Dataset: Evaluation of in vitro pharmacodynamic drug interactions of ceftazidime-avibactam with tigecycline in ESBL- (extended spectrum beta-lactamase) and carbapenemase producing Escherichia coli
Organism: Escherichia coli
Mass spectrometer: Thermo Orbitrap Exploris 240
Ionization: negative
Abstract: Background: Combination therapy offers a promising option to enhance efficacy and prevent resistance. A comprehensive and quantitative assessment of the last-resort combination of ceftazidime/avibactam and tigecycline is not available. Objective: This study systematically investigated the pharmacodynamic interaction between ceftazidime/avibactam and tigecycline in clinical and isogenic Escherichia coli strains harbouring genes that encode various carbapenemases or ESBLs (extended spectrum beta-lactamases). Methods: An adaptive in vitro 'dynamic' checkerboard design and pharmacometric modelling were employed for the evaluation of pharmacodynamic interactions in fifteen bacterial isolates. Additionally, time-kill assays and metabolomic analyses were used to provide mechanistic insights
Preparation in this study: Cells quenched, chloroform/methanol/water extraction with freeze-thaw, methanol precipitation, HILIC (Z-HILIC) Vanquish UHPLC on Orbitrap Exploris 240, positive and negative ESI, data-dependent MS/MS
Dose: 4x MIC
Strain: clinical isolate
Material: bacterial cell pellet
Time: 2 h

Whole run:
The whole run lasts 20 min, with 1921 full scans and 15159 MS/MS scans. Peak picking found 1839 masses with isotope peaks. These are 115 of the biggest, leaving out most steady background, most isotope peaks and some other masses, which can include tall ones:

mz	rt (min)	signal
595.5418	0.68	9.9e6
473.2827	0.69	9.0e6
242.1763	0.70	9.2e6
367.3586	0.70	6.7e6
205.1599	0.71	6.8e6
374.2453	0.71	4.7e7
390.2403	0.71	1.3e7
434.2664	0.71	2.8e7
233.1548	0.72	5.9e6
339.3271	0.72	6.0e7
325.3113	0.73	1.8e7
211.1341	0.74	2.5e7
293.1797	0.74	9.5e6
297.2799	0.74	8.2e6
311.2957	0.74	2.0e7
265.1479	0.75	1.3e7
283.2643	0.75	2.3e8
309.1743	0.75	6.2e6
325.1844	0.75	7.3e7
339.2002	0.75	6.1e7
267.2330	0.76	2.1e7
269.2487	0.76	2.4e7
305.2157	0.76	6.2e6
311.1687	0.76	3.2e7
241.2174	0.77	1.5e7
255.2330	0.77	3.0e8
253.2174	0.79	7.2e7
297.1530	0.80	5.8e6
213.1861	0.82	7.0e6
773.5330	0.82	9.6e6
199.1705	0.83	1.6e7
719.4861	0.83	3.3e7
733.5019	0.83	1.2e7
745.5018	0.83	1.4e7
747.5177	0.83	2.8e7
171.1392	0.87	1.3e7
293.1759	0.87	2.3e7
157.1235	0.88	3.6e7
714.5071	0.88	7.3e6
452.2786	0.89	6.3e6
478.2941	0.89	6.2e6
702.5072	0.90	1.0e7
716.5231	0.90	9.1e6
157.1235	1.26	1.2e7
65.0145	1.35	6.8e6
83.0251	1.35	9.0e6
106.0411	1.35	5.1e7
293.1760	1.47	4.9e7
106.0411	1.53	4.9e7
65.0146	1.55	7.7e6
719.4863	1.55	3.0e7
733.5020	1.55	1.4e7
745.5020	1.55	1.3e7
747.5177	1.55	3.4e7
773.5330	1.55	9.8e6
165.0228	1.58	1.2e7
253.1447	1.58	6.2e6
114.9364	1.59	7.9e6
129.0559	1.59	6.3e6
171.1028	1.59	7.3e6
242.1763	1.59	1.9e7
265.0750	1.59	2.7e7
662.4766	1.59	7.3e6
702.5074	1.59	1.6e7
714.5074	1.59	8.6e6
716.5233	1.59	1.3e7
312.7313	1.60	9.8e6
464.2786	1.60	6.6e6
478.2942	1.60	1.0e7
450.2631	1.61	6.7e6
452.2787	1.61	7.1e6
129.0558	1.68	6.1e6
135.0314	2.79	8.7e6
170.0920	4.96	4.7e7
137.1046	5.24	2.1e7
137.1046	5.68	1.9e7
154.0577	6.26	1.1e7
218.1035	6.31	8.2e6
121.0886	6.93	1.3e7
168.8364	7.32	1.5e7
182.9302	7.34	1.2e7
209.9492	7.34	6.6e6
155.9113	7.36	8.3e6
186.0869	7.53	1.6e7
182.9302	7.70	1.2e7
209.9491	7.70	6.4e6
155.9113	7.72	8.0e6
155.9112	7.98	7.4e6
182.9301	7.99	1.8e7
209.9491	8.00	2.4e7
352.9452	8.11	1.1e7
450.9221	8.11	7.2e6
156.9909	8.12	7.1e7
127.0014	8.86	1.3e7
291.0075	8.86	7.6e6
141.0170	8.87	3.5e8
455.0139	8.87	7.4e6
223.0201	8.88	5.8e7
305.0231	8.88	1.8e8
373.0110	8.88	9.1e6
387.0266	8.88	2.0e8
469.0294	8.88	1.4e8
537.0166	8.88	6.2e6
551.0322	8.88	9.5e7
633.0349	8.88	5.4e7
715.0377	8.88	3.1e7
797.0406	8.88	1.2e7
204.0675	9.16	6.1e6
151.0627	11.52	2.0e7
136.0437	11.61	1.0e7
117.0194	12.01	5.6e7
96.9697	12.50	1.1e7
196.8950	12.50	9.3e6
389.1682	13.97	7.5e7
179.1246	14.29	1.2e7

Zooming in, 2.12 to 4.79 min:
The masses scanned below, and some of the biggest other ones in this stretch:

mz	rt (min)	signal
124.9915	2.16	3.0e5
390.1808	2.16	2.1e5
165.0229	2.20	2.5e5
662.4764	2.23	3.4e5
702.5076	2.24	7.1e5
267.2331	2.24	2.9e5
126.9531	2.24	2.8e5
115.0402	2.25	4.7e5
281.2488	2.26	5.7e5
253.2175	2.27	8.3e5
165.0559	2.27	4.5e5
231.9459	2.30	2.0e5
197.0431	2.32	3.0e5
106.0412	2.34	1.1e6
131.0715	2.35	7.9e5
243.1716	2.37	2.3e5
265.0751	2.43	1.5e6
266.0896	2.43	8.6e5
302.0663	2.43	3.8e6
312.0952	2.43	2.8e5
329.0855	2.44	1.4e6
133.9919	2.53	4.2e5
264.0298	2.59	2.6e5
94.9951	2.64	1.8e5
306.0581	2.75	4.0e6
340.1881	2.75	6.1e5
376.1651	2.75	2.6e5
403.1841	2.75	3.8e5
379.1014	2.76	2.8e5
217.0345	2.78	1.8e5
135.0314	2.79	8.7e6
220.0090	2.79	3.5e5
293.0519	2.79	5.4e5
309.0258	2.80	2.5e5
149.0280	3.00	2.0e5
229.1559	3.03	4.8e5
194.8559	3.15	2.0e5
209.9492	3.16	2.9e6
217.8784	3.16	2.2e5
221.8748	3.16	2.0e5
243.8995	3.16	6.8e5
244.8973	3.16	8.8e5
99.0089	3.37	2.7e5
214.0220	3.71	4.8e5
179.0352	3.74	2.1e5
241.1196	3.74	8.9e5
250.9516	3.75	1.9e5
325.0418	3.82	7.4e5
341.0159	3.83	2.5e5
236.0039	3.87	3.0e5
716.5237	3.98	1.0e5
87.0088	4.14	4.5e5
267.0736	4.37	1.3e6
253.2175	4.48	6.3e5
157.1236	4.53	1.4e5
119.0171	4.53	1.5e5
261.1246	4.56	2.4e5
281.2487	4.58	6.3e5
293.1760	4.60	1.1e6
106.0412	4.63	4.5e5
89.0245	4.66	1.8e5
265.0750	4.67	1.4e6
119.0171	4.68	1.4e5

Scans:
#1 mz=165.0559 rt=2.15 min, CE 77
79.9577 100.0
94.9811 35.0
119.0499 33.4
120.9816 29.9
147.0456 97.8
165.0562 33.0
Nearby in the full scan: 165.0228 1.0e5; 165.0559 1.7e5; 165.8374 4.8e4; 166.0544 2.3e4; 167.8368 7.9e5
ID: Ion formula C9H9O3-; adduct and structure open.

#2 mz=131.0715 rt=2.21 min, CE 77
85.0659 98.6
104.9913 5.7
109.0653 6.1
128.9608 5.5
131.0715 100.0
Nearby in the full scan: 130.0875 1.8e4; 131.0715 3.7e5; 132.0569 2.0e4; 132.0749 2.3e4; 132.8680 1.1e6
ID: Ion formula C6H11O3-; adduct and structure open. Estimated probability 1.00.
Peak formulas, by exact mass: m/z 131.0715 C6H11O3- precursor; m/z 85.0659 C5H9O- (loss of CH2O2)

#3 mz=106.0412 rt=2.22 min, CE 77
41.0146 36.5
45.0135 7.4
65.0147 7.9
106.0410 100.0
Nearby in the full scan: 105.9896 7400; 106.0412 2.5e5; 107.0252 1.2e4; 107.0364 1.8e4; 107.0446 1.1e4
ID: Ion formula C5H4N3-; adduct and structure open. May be an in-source fragment. Estimated probability 0.95.
Peak formulas, by exact mass: m/z 106.0410 C5H4N3- precursor; m/z 65.0147 C3HN2- (loss of C2H3N)

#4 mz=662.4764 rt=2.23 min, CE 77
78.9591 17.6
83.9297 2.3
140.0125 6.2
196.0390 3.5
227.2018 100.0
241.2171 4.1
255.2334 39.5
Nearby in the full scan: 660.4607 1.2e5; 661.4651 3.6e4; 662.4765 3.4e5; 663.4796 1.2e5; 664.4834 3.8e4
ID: Lipid: PE 14:0_16:0 (C35H70NO8P, [M-H]-).
Peak formulas, by exact mass: m/z 255.2334 C16H31O2-; m/z 241.2171 C15H29O2-; m/z 227.2018 C14H27O2-; m/z 140.0125 C2H7NO4P-; m/z 78.9591 O3P-

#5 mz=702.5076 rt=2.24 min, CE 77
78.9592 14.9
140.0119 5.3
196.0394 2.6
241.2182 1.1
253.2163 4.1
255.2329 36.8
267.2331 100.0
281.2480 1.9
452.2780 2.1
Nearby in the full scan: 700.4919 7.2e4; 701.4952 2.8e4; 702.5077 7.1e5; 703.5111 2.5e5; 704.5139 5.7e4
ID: Lipid: PE 16:0_17:1 (C38H74NO8P, [M-H]-).
Peak formulas, by exact mass: m/z 267.2331 C17H31O2-; m/z 255.2329 C16H31O2-; m/z 140.0119 C2H7NO4P-; m/z 78.9592 O3P-

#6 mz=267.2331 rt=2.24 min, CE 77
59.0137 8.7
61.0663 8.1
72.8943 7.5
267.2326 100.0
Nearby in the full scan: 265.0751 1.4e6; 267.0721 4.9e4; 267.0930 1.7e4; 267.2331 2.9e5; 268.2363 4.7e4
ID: Ion formula C17H31O2-; adduct and structure open. Estimated probability 0.96.
Peak formulas, by exact mass: m/z 267.2326 C17H31O2- precursor; m/z 61.0663 C3H9O-; m/z 59.0137 C2H3O2-

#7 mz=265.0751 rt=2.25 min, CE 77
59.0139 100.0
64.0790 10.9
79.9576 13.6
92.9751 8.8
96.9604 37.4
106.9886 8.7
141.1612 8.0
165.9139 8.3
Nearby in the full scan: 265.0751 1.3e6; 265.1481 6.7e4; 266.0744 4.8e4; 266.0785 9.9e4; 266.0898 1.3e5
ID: Ion formula probably C10H17O6S-. A better scan would help confirm this. Estimated probability 0.85.
Peak formulas, by exact mass: m/z 96.9604 HO4S-; m/z 59.0139 C2H3O2-

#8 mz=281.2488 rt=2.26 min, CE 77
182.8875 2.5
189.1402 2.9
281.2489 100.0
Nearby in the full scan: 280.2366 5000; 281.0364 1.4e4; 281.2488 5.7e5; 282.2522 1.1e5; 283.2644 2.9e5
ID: Ion formula probably C18H33O2-. A better scan would help confirm this.

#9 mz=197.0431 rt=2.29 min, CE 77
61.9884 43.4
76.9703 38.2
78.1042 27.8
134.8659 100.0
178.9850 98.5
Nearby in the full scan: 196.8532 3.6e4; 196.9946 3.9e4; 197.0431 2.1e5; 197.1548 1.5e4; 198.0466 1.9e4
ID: Likely inorganic or metal-containing ion. Estimated probability 0.80.

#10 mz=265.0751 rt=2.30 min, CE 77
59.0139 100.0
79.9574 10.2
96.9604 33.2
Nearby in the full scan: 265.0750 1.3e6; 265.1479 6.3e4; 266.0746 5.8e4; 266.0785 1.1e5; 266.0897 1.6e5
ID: Ion formula probably C10H17O6S-. A better scan would help confirm this. Estimated probability 0.87.
Peak formulas, by exact mass: m/z 96.9604 HO4S-; m/z 59.0139 C2H3O2-

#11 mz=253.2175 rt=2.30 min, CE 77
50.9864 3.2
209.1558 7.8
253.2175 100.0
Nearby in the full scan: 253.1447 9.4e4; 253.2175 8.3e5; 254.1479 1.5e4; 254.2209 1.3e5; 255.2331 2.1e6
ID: C16H29O2-; most likely C16H30O2 as [M-H]-. No structure assigned. A better scan would help confirm this. Estimated probability 0.75.
Peak formulas, by exact mass: m/z 253.2175 C16H29O2- precursor; m/z 209.1558 C13H21O2- (loss of C3H8)

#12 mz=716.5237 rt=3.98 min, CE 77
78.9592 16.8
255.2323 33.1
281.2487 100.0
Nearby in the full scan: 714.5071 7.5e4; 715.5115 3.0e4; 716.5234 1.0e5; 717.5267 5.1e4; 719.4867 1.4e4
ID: C39H75NO8P-; most likely C39H76NO8P as [M-H]-. No structure assigned. Estimated probability 0.99. Likely class: Glycerophospholipids.
Peak formulas, by exact mass: m/z 281.2487 C18H33O2-; m/z 255.2323 C16H31O2-; m/z 78.9592 O3P-

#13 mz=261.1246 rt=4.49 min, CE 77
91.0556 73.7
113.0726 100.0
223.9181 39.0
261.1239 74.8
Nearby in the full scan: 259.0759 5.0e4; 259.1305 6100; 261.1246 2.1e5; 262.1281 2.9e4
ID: C14H17N2O3-; most likely C14H18N2O3 as [M-H]-. No structure assigned. Estimated probability 0.72.
Ranked candidates for C14H18N2O3 [M-H]-: 14% Prolylyphenylalanine, O=C(O)C(Cc1ccccc1)NC(=O)C1CCCN1; 6% 4-[2-(cyclopropylmethylcarbamoylamino)ethyl]benzoic acid, O=C(NCCc1ccc(C(=O)O)cc1)NCC1CC1; 80% not listed
Peak formulas, by exact mass: m/z 261.1239 C14H17N2O3- precursor; m/z 113.0726 C5H9N2O-; m/z 91.0556 C7H7-

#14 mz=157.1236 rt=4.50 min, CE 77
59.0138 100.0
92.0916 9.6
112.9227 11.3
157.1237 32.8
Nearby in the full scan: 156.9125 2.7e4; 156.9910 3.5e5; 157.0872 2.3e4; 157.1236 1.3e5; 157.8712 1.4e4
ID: C9H17O2-; most likely C9H18O2 as [M-H]-. No structure assigned. Estimated probability 0.83. The spectrum may be mixed.
Ranked candidates for C9H18O2 [M-H]-: 28% Heptyl acetate, CCCCCCCOC(C)=O; 72% not listed
Peak formulas, by exact mass: m/z 157.1237 C9H17O2- precursor; m/z 59.0138 C2H3O2- (loss of C7H14)

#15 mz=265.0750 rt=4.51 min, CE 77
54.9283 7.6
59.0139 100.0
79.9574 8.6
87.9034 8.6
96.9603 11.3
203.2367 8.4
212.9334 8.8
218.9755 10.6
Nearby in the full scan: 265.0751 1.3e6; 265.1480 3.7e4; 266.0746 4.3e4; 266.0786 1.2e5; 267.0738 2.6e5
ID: C10H17O6S-; most likely C10H18O6S as [M-H]-. No structure assigned. A better scan would help confirm this. Estimated probability 0.74.
Peak formulas, by exact mass: m/z 96.9603 HO4S-; m/z 59.0139 C2H3O2-

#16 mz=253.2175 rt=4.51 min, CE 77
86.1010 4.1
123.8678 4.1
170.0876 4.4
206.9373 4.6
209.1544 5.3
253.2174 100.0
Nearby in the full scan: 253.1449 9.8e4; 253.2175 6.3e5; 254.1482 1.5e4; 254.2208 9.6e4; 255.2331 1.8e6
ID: C16H29O2-; most likely C16H30O2 as [M-H]-. No structure assigned.

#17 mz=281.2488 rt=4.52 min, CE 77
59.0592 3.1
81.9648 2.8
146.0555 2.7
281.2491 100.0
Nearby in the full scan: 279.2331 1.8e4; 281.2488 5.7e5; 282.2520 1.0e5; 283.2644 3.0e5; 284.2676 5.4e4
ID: Ion formula C18H33O2-; adduct and structure open.

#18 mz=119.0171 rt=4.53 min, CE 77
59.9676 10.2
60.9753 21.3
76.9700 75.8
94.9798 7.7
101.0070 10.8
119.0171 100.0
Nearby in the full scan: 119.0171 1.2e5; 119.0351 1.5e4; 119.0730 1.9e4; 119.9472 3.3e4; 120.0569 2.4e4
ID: Ion formula probably C4H7O2S-. Estimated probability 0.51. Likely class: Sulfonyls.
Peak formulas, by exact mass: m/z 119.0171 C4H7O2S- precursor; m/z 101.0070 C4H5OS- (loss of H2O); m/z 76.9700 CHO2S- (loss of C3H6); m/z 60.9753 CHOS- (loss of C3H6O)

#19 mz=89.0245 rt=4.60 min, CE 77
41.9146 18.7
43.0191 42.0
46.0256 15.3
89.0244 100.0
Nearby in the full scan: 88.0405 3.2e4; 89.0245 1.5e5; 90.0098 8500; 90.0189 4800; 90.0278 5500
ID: Ion formula C3H5O3-; adduct and structure open. Estimated probability 1.00.
Peak formulas, by exact mass: m/z 89.0244 C3H5O3- precursor; m/z 43.0191 C2H3O- (loss of CH2O2)

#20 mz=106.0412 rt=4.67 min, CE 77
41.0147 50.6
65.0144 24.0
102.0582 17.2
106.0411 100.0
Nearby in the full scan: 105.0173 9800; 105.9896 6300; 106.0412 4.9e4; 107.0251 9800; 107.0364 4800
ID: C5H4N3-; most likely C5H5N3 as [M-H]-. No structure assigned. Estimated probability 0.98.
Peak formulas, by exact mass: m/z 106.0411 C5H4N3- precursor; m/z 65.0144 C3HN2- (loss of C2H3N)

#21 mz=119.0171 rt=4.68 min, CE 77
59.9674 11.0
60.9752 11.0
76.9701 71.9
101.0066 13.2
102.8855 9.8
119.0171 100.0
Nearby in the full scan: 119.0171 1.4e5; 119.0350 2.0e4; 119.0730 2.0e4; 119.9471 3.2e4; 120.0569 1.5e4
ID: Ion formula probably C4H7O2S-. Estimated probability 0.51.
Peak formulas, by exact mass: m/z 119.0171 C4H7O2S- precursor; m/z 101.0066 C4H5OS- (loss of H2O); m/z 76.9701 CHO2S- (loss of C3H6); m/z 60.9752 CHOS- (loss of C3H6O)

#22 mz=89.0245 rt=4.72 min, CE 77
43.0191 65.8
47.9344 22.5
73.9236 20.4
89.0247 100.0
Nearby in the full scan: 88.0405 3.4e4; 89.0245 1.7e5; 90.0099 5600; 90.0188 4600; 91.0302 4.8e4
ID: Ion formula C3H5O3-; adduct and structure open. Estimated probability 1.00.
Peak formulas, by exact mass: m/z 89.0247 C3H5O3- precursor; m/z 43.0191 C2H3O- (loss of CH2O2)

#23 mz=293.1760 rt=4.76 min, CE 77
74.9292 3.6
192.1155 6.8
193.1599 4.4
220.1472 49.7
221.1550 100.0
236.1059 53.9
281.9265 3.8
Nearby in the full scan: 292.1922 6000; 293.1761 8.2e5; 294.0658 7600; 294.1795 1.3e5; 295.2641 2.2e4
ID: Formula only (level 4): ion C17H25O4-; adduct uncertain.
Peak formulas, by exact mass: m/z 236.1059 C13H16O4-•; m/z 221.1550 C14H21O2- (loss of C3H4O2); m/z 220.1472 C14H20O2-•; m/z 193.1599 C13H21O-

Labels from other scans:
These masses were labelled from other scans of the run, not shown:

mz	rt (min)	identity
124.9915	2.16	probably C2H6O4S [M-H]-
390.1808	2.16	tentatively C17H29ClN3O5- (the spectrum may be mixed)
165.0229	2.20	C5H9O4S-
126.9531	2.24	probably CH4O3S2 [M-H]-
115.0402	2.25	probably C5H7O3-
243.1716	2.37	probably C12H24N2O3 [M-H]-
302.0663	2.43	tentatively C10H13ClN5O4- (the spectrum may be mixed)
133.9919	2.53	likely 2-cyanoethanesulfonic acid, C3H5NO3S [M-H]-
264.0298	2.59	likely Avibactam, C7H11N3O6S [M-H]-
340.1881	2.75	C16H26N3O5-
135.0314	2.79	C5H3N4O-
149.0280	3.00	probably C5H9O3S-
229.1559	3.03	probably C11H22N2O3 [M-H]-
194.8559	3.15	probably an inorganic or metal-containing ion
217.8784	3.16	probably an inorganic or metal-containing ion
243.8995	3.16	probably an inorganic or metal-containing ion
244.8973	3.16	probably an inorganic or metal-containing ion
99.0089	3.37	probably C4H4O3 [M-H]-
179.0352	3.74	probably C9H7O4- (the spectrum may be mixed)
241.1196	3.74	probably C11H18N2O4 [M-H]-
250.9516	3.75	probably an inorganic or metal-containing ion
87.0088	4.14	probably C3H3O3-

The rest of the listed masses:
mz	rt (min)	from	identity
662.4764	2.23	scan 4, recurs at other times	PE 14:0_16:0, C35H70NO8P [M-H]- (perhaps background, or a peak's tail)
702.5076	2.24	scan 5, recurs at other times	PE 16:0_17:1, C38H74NO8P [M-H]- (perhaps background, or a peak's tail)
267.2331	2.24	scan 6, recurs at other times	C17H31O2- (perhaps background, or a peak's tail)
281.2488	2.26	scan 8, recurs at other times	tentatively C18H33O2- (perhaps background, or a peak's tail)
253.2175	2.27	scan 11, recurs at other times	probably C16H30O2 [M-H]- (perhaps background, or a peak's tail)
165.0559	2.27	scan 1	probably C9H9O3-
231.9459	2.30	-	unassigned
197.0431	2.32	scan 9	probably an inorganic or metal-containing ion
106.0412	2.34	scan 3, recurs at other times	C5H4N3- (perhaps background, or a peak's tail)
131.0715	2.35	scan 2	C6H11O3-
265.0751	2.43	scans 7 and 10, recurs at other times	tentatively C10H17O6S- (perhaps background, or a peak's tail)
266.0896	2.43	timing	probably [M-H]- of the molecule that gives 302.0663 (tentatively C10H13N5O4)
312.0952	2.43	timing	probably [M+HCOO]- of the molecule that gives 302.0663 (tentatively C10H13N5O4)
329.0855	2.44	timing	probably [M+NO3]- of the molecule that gives 302.0663 (tentatively C10H13N5O4)
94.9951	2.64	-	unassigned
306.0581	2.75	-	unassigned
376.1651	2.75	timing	probably [M+Cl]- of the molecule that gives 340.1881 (C16H27N3O5)
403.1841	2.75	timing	probably [M+NO3]- of the molecule that gives 340.1881 (C16H27N3O5)
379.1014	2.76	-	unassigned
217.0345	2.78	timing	probably [M-H+CH3COONa]- of the molecule that gives 135.0314 (C5H4N4O)
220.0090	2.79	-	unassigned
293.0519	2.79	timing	probably [2M+Na-2H]- of the molecule that gives 135.0314 (C5H4N4O)
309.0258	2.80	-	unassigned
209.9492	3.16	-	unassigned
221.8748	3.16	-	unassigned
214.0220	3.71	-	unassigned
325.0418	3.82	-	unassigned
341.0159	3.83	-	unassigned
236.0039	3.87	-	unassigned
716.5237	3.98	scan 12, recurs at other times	probably C39H76NO8P [M-H]- (perhaps background, or a peak's tail)
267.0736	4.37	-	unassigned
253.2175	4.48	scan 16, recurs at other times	probably C16H30O2 [M-H]- (perhaps background, or a peak's tail)
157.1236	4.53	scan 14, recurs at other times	probably C9H18O2 [M-H]- (the spectrum may be mixed) (perhaps background, or a peak's tail)
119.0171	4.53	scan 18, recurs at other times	tentatively C4H7O2S- (perhaps background, or a peak's tail)
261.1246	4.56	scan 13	probably C14H18N2O3 [M-H]-
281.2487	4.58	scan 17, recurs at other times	probably C18H33O2- (perhaps background, or a peak's tail)
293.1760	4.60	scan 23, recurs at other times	C17H25O4- (perhaps background, or a peak's tail)
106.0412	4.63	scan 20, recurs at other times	probably C5H5N3 [M-H]- (perhaps background, or a peak's tail)
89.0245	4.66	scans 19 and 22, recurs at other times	C3H5O3- (perhaps background, or a peak's tail)
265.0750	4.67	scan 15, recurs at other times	probably C10H18O6S [M-H]- (perhaps background, or a peak's tail)
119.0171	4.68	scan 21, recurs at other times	tentatively C4H7O2S- (perhaps background, or a peak's tail)

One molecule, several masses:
- At 2.43 min, 4 masses probably come from one molecule, C10H13N5O4: 302.0663 [M+Cl]-, 266.0896 [M-H]-, 312.0952 [M+HCOO]- and 329.0855 [M+NO3]-.
- At 2.75 min, 3 masses probably come from one molecule, C16H27N3O5: 340.1881 [M-H]-, 376.1651 [M+Cl]- and 403.1841 [M+NO3]-.
- At 2.79 min, 3 masses probably come from one molecule, C5H4N4O: 135.0314 [M-H]-, 217.0345 [M-H+CH3COONa]- and 293.0519 [2M+Na-2H]-.